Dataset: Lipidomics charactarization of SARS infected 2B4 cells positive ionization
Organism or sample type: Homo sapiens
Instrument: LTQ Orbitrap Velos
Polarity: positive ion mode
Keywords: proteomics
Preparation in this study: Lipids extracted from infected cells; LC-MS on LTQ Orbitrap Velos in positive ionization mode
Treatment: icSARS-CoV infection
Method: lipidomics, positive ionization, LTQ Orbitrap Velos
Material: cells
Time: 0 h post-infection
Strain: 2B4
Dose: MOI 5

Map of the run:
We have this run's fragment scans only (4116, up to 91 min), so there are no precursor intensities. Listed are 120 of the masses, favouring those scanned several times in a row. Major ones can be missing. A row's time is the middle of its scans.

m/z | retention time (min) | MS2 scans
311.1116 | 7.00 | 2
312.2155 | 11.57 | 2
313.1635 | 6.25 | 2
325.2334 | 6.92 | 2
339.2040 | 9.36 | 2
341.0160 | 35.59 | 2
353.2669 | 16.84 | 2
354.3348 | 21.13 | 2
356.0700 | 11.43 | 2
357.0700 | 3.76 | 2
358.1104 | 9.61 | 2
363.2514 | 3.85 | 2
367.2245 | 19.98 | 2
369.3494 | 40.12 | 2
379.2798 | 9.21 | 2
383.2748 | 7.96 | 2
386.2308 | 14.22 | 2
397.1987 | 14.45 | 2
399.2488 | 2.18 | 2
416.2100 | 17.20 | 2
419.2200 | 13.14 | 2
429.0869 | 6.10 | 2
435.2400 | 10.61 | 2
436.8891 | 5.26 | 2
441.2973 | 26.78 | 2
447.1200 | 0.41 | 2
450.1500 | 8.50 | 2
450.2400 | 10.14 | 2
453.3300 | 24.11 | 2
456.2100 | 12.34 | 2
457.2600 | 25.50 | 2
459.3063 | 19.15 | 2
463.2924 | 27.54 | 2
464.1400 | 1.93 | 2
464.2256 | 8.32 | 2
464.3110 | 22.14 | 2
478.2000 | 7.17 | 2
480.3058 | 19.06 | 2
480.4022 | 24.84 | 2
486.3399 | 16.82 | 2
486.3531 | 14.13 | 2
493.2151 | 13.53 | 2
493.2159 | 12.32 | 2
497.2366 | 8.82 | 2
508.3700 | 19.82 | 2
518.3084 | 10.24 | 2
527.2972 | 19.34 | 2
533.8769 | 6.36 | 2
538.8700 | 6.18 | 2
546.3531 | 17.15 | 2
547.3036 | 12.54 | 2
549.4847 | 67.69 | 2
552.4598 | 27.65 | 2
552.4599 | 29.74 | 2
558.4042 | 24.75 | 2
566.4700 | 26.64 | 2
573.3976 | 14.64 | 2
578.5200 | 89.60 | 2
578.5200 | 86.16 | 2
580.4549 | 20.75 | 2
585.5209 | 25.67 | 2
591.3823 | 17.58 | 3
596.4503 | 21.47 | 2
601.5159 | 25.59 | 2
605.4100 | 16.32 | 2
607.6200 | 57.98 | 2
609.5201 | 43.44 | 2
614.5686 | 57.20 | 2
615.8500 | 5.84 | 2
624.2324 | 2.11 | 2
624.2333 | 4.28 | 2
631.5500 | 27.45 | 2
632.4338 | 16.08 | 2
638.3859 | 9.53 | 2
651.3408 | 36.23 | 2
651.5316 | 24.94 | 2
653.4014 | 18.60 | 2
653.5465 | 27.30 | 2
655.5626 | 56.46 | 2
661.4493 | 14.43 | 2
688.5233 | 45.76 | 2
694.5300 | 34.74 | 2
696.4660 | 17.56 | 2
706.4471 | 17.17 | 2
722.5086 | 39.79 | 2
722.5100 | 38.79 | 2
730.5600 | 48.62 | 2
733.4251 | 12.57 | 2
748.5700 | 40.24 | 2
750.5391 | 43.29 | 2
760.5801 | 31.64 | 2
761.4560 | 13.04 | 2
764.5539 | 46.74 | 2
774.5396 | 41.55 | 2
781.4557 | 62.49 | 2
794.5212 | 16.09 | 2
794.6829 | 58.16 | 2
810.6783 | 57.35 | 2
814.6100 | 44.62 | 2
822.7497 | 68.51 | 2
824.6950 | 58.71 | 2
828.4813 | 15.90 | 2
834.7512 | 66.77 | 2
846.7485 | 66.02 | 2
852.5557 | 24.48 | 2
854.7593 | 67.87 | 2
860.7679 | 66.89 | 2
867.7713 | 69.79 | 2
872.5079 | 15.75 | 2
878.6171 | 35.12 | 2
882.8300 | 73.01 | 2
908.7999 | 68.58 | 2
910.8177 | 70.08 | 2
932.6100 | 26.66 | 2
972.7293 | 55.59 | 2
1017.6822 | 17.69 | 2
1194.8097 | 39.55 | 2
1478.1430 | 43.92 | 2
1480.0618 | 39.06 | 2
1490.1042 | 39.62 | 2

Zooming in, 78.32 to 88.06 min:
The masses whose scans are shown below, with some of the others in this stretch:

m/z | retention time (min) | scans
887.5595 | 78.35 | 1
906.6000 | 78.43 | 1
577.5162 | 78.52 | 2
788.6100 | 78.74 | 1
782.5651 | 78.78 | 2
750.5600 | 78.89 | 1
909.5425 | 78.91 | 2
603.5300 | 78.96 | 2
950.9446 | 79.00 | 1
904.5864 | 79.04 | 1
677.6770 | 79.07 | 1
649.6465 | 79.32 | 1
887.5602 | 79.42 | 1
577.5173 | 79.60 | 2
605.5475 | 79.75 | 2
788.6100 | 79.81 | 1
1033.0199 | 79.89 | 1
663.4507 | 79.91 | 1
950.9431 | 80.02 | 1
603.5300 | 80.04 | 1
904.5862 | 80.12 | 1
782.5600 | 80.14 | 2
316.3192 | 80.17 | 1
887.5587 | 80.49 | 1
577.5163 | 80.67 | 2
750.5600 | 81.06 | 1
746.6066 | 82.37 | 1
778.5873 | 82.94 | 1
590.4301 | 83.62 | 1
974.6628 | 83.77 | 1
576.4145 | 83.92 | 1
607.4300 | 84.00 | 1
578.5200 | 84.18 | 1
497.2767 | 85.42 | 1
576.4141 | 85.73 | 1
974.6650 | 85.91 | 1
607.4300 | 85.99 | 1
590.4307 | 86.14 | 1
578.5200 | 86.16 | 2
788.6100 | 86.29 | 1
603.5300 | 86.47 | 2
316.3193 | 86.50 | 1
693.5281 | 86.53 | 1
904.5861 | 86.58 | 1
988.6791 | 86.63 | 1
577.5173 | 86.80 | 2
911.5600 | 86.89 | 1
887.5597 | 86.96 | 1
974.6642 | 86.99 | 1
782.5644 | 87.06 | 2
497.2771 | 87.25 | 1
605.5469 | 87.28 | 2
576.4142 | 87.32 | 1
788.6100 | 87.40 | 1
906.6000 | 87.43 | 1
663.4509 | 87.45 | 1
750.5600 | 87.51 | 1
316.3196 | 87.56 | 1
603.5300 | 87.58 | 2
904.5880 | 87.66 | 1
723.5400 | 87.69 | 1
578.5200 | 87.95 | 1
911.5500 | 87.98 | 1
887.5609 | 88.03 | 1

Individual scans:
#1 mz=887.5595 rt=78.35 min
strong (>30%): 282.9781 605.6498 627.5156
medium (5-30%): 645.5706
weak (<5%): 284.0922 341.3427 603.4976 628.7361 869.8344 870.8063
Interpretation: Tentatively the lipid PI 38:4 (C47H83O13P, [M+H]+). A better scan would help confirm this. (p = 0.69).
Annotated peaks:
m/z 603.4976 C38H67O5+
m/z 627.5156 C37H71O7+

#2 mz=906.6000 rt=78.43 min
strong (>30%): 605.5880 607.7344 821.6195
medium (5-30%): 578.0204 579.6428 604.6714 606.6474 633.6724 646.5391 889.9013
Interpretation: Best ion formula, uncertain: C47H89NO13P+. Another ion of the same compound would help confirm this.

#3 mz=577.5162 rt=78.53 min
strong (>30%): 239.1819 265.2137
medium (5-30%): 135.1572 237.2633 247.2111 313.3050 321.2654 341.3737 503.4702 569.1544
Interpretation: Best ion formula, uncertain: C37H69O4+.

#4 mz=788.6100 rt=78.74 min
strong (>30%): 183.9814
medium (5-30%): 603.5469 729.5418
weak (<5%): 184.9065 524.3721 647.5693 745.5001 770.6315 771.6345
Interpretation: Best ion formula, uncertain: C44H87NO8P+. A better scan would help confirm this. Much of the strong signal is not assigned to this ion.

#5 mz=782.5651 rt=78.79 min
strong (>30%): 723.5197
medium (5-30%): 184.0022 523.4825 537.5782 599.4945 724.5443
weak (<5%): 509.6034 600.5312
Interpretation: Composition C42H82NNaO8P+; not identified further. A better scan would help confirm this.

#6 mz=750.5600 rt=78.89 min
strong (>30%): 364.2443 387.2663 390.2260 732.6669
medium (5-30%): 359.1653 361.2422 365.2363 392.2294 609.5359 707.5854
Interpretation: Best ion formula, uncertain: C40H81NO9P+.

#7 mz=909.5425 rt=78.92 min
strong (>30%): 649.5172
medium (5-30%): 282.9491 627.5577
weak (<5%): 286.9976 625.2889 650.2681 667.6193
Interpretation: Likely formula C49H81O13P ([M+H]+, ion C49H82O13P+). (p = 0.76) Class: Glycerophospholipids.

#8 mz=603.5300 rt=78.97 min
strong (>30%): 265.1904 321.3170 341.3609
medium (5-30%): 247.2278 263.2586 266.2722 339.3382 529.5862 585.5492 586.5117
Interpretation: Composition C39H71O4+; not identified further. A better scan would help confirm this.

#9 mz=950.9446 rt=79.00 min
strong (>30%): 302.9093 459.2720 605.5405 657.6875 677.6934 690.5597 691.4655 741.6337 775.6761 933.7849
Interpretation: Best ion formula, uncertain: C61H124NO5+. A better scan would help confirm this. Much of the strong signal is not assigned to this ion.

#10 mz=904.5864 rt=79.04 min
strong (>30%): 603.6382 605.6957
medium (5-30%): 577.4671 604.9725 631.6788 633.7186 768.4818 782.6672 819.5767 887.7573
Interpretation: Best ion formula, uncertain: C47H87NO13P+. Much of the strong signal is not assigned to this ion.

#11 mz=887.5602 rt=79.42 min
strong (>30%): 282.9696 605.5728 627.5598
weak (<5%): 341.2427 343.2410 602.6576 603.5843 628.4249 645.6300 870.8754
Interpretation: Likely formula C45H85O13P ([M+Na]+, ion C45H85NaO13P+). (p = 0.84). Class: Glycerophospholipids. A better scan would help confirm this.
Annotated peaks:
m/z 343.2410 C26H31+

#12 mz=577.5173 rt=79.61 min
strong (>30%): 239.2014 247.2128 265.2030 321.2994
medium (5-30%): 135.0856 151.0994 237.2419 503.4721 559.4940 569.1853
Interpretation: Composition C37H69O4+; not identified further. A better scan would help confirm this.

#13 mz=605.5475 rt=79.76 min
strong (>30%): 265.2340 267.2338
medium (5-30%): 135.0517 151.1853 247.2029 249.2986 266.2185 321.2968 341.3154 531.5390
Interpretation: Best ion formula, uncertain: C39H73O4+. A better scan would help confirm this.

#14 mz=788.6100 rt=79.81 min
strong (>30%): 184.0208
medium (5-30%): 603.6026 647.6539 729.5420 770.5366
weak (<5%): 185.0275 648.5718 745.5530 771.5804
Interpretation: Best ion formula, uncertain: C44H87NO8P+. A better scan would help confirm this.

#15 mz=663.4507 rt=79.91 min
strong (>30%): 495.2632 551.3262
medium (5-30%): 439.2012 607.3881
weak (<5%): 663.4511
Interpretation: Likely Tris(2,4-di-tert-butylphenyl)phosphate, CC(C)(C)c1ccc(OP(=O)(Oc2ccc(C(C)(C)C)cc2C(C)(C)C)Oc2ccc(C(C)(C)C)cc2C(C)(C)C)c(C(C)(C)C)c1 or a close isomer (C42H63O4P, [M+H]+). (p = 0.75). Class: Organic phosphoric acids and derivatives.
Annotated peaks:
m/z 439.2012 C26H32O4P+
m/z 495.2632 C30H40O4P+
m/z 551.3262 C34H48O4P+
m/z 607.3881 C38H56O4P+
m/z 663.4511 C42H64O4P+ precursor
Candidates for C42H63O4P [M+H]+, with the chance of each:
Tris(2,4-di-tert-butylphenyl)phosphate, CC(C)(C)c1ccc(OP(=O)(Oc2ccc(C(C)(C)C)cc2C(C)(C)C)Oc2ccc(C(C)(C)C)cc2C(C)(C)C)c(C(C)(C)C)c1 (43%)
tris(3,5-ditert-butylphenyl) phosphate, CC(C)(C)c1cc(OP(=O)(Oc2cc(C(C)(C)C)cc(C(C)(C)C)c2)Oc2cc(C(C)(C)C)cc(C(C)(C)C)c2)cc(C(C)(C)C)c1 (4%)
something else (53%)

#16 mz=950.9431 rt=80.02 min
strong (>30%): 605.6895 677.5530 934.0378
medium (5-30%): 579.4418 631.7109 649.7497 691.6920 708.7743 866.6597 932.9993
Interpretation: Best ion formula, uncertain: C61H124NO5+.

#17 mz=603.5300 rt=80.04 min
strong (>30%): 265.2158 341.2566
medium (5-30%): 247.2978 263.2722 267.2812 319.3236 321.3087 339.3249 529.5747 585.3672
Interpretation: Best ion formula, uncertain: C39H71O4+. A better scan would help confirm this.

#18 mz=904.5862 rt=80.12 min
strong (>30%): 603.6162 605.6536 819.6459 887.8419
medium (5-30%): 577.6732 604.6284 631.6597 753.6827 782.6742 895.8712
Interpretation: Best ion formula, uncertain: C47H87NO13P+.

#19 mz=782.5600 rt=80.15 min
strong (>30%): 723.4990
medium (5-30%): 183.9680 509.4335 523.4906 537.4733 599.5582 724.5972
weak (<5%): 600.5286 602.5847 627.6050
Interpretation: Composition C42H82NNaO8P+; not identified further. A better scan would help confirm this.

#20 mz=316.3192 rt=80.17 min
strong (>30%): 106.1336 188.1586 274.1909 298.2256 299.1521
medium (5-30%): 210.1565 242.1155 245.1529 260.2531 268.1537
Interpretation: Best ion formula, uncertain: C19H42NO2+.

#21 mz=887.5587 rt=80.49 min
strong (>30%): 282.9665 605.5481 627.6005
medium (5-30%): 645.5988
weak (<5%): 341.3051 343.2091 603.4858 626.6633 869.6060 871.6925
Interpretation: Best ion formula, uncertain: C47H84O13P+. A better scan would help confirm this.

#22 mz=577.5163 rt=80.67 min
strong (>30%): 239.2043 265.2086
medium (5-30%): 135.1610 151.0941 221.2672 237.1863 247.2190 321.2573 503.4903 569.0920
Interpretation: Composition C37H69O4+; not identified further. A better scan would help confirm this. Much of the strong signal is not assigned to this ion.

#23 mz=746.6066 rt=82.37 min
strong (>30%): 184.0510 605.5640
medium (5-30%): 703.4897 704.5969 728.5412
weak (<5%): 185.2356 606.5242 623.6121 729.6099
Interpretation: Ranked ion formulas (unconfirmed): C49H80NO4+ 0.16. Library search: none.

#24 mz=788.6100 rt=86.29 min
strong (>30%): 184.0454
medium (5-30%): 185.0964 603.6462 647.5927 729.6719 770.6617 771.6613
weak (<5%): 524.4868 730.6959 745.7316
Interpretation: Best ion formula, uncertain: C44H87NO8P+. A better scan would help confirm this.

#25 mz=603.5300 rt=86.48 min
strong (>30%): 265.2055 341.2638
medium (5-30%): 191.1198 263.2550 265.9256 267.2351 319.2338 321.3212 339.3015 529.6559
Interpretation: Composition C39H71O4+; not identified further. A better scan would help confirm this. Much of the strong signal is not assigned to this ion.

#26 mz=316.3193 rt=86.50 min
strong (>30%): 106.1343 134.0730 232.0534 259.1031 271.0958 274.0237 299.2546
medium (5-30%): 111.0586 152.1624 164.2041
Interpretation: Best ion formula, uncertain: C19H42NO2+.

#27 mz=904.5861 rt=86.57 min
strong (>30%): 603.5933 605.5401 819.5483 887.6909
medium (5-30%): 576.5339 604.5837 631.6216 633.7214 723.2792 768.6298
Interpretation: Best ion formula, uncertain: C47H87NO13P+. (p = 0.53).
Annotated peaks:
m/z 576.5339 C37H70NO3+
m/z 768.6298 C45H86NO8+

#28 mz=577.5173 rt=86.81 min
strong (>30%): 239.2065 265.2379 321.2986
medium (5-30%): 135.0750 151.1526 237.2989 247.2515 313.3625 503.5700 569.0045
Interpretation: Composition C37H69O4+; not identified further. A better scan would help confirm this.

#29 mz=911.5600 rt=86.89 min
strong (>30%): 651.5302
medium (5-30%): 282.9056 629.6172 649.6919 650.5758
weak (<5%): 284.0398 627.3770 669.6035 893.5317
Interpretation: Likely formula C49H83O13P ([M+H]+, ion C49H84O13P+). (p = 0.76) Class: Glycerophospholipids.

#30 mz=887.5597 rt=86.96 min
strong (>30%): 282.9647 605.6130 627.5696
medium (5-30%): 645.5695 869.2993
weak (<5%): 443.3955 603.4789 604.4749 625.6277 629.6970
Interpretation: Best ion formula, uncertain: C47H84O13P+. A better scan would help confirm this.

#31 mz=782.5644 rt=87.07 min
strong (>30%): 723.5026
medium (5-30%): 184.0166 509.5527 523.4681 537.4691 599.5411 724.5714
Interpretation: Best ion formula, uncertain: C42H82NNaO8P+. A better scan would help confirm this. Much of the strong signal is not assigned to this ion.

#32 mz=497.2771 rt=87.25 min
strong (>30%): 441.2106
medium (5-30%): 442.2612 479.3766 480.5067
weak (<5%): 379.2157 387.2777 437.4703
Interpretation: Composition C28H43NaO4P+; not identified further. Another ion of the same compound would help confirm this. Much of the strong signal is not assigned to this ion.

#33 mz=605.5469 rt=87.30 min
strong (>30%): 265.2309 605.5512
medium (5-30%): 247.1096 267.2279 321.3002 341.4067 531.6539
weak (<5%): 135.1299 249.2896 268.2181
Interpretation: Composition C39H73O4+; not identified further. A better scan would help confirm this. Much of the strong signal is not assigned to this ion.

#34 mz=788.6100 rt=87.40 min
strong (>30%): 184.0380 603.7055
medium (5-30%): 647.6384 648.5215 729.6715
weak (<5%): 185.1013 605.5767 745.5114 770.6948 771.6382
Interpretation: Best ion formula, uncertain: C44H87NO8P+. A better scan would help confirm this. (p = 0.71).
Annotated peaks:
m/z 184.0380 C11H6NO2+

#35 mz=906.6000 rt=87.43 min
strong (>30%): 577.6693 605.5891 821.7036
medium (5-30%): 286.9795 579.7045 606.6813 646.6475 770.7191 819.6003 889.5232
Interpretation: Best ion formula, uncertain: C47H89NO13P+. Another ion of the same compound would help confirm this.

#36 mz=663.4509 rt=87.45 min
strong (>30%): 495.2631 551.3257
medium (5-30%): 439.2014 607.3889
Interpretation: Likely Tris(2,4-di-tert-butylphenyl)phosphate, CC(C)(C)c1ccc(OP(=O)(Oc2ccc(C(C)(C)C)cc2C(C)(C)C)Oc2ccc(C(C)(C)C)cc2C(C)(C)C)c(C(C)(C)C)c1 or a close isomer (C42H63O4P, [M+H]+). (p = 0.75). Class: Organic phosphoric acids and derivatives.
Annotated peaks:
m/z 439.2014 C26H32O4P+
m/z 495.2631 C30H40O4P+
m/z 551.3257 C34H48O4P+
m/z 607.3889 C38H56O4P+
Candidates for C42H63O4P [M+H]+, with the chance of each:
Tris(2,4-di-tert-butylphenyl)phosphate, CC(C)(C)c1ccc(OP(=O)(Oc2ccc(C(C)(C)C)cc2C(C)(C)C)Oc2ccc(C(C)(C)C)cc2C(C)(C)C)c(C(C)(C)C)c1 (43%)
tris(3,5-ditert-butylphenyl) phosphate, CC(C)(C)c1cc(OP(=O)(Oc2cc(C(C)(C)C)cc(C(C)(C)C)c2)Oc2cc(C(C)(C)C)cc(C(C)(C)C)c2)cc(C(C)(C)C)c1 (4%)
something else (53%)

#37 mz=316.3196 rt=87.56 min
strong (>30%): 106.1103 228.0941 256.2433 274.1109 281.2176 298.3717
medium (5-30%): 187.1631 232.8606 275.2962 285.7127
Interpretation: Best ion formula, uncertain: C19H42NO2+.

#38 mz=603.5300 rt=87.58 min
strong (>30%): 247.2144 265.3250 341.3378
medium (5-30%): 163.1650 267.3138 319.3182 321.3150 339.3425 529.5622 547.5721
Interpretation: Composition C39H71O4+; not identified further. A better scan would help confirm this. Much of the strong signal is not assigned to this ion.

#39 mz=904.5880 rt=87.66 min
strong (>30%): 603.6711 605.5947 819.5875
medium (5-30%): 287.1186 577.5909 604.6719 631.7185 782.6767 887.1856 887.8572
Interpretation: Best ion formula, uncertain: C47H87NO13P+. A better scan would help confirm this.

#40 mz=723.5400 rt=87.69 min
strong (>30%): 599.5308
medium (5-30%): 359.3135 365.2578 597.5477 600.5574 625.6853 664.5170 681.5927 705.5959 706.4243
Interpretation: Ranked ion formulas (unconfirmed): C41H76N2O6P+ 0.11. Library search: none.

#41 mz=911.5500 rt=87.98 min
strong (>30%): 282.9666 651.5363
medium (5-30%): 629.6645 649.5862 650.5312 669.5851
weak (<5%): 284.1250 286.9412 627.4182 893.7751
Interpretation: Tentatively the lipid PI 38:4 (C47H83O13P, [M+Na]+). What was isolated is the M+2 isotope of that ion. (p = 0.61)

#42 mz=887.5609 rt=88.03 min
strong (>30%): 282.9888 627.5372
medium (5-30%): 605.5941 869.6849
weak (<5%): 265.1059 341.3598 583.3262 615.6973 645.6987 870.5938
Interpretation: Best ion formula, uncertain: C47H84O13P+. A better scan would help confirm this.

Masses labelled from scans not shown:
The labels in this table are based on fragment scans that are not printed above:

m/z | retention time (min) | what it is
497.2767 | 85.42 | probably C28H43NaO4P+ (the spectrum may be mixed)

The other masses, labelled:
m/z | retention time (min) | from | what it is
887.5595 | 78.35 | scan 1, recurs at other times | tentatively PI 38:4, C47H83O13P [M+H]+ (perhaps background, or a peak's tail)
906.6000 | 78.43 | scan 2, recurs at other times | tentatively C47H89NO13P+ (perhaps background, or a peak's tail)
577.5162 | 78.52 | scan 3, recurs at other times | tentatively C37H69O4+ (perhaps background, or a peak's tail)
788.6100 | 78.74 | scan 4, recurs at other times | tentatively C44H87NO8P+ (the spectrum may be mixed) (perhaps background, or a peak's tail)
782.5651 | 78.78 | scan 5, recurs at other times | probably C42H82NNaO8P+ (perhaps background, or a peak's tail)
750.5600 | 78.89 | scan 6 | tentatively C40H81NO9P+
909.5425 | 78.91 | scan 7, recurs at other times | probably C49H81O13P [M+H]+ (perhaps background, or a peak's tail)
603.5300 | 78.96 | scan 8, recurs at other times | probably C39H71O4+ (perhaps background, or a peak's tail)
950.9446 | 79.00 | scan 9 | tentatively C61H124NO5+ (the spectrum may be mixed)
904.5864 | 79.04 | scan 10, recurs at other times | tentatively C47H87NO13P+ (the spectrum may be mixed) (perhaps background, or a peak's tail)
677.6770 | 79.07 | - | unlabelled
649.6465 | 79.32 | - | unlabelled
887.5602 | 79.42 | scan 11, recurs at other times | probably C45H85O13P [M+Na]+ (perhaps background, or a peak's tail)
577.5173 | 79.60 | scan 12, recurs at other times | probably C37H69O4+ (perhaps background, or a peak's tail)
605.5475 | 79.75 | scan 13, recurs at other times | tentatively C39H73O4+ (perhaps background, or a peak's tail)
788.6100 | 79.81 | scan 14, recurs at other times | tentatively C44H87NO8P+ (perhaps background, or a peak's tail)
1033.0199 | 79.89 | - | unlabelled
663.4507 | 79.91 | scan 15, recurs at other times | likely Tris(2,4-di-tert-butylphenyl)phosphate or an isomer, C42H63O4P [M+H]+, usually a lab contaminant (perhaps background, or a peak's tail)
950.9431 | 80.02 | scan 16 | tentatively C61H124NO5+
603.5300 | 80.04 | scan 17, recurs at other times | tentatively C39H71O4+ (perhaps background, or a peak's tail)
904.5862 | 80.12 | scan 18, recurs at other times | tentatively C47H87NO13P+ (perhaps background, or a peak's tail)
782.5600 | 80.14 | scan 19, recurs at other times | probably C42H82NNaO8P+ (perhaps background, or a peak's tail)
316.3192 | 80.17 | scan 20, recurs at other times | tentatively C19H42NO2+ (perhaps background, or a peak's tail)
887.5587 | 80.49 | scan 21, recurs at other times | tentatively C47H84O13P+ (perhaps background, or a peak's tail)
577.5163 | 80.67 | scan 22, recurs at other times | probably C37H69O4+ (the spectrum may be mixed) (perhaps background, or a peak's tail)
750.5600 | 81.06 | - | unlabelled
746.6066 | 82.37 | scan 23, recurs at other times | unlabelled (perhaps background, or a peak's tail)
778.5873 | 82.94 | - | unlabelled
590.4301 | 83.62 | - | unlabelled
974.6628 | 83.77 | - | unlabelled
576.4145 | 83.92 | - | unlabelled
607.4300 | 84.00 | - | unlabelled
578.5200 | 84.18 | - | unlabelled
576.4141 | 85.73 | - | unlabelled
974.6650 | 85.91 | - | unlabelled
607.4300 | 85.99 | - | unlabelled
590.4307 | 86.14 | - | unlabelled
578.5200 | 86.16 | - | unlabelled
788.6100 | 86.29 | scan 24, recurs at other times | tentatively C44H87NO8P+ (perhaps background, or a peak's tail)
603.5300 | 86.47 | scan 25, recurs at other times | probably C39H71O4+ (the spectrum may be mixed) (perhaps background, or a peak's tail)
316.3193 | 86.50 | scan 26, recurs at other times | tentatively C19H42NO2+ (perhaps background, or a peak's tail)
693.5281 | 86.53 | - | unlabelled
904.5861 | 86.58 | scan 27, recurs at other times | tentatively C47H87NO13P+ (perhaps background, or a peak's tail)
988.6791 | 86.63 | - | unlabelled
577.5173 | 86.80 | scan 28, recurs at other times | probably C37H69O4+ (perhaps background, or a peak's tail)
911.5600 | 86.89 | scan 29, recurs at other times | probably C49H83O13P [M+H]+ (perhaps background, or a peak's tail)
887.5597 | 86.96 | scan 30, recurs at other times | tentatively C47H84O13P+ (perhaps background, or a peak's tail)
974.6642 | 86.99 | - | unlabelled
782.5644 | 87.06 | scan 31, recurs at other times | tentatively C42H82NNaO8P+ (the spectrum may be mixed) (perhaps background, or a peak's tail)
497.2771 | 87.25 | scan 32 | probably C28H43NaO4P+ (the spectrum may be mixed)
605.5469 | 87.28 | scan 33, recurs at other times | probably C39H73O4+ (the spectrum may be mixed) (perhaps background, or a peak's tail)
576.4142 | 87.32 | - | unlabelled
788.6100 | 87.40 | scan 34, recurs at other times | tentatively C44H87NO8P+ (perhaps background, or a peak's tail)
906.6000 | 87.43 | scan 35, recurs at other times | tentatively C47H89NO13P+ (perhaps background, or a peak's tail)
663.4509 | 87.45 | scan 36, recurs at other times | likely Tris(2,4-di-tert-butylphenyl)phosphate or an isomer, C42H63O4P [M+H]+, usually a lab contaminant (perhaps background, or a peak's tail)
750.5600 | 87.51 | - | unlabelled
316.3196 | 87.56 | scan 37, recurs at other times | tentatively C19H42NO2+ (perhaps background, or a peak's tail)
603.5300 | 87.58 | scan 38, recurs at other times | probably C39H71O4+ (the spectrum may be mixed) (perhaps background, or a peak's tail)
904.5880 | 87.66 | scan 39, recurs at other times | tentatively C47H87NO13P+ (perhaps background, or a peak's tail)
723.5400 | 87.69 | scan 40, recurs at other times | unlabelled (perhaps background, or a peak's tail)
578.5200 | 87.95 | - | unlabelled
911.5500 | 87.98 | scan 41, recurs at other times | perhaps an isotope peak of C47H83NaO13P+ (perhaps background, or a peak's tail)
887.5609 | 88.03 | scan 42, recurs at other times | tentatively C47H84O13P+ (perhaps background, or a peak's tail)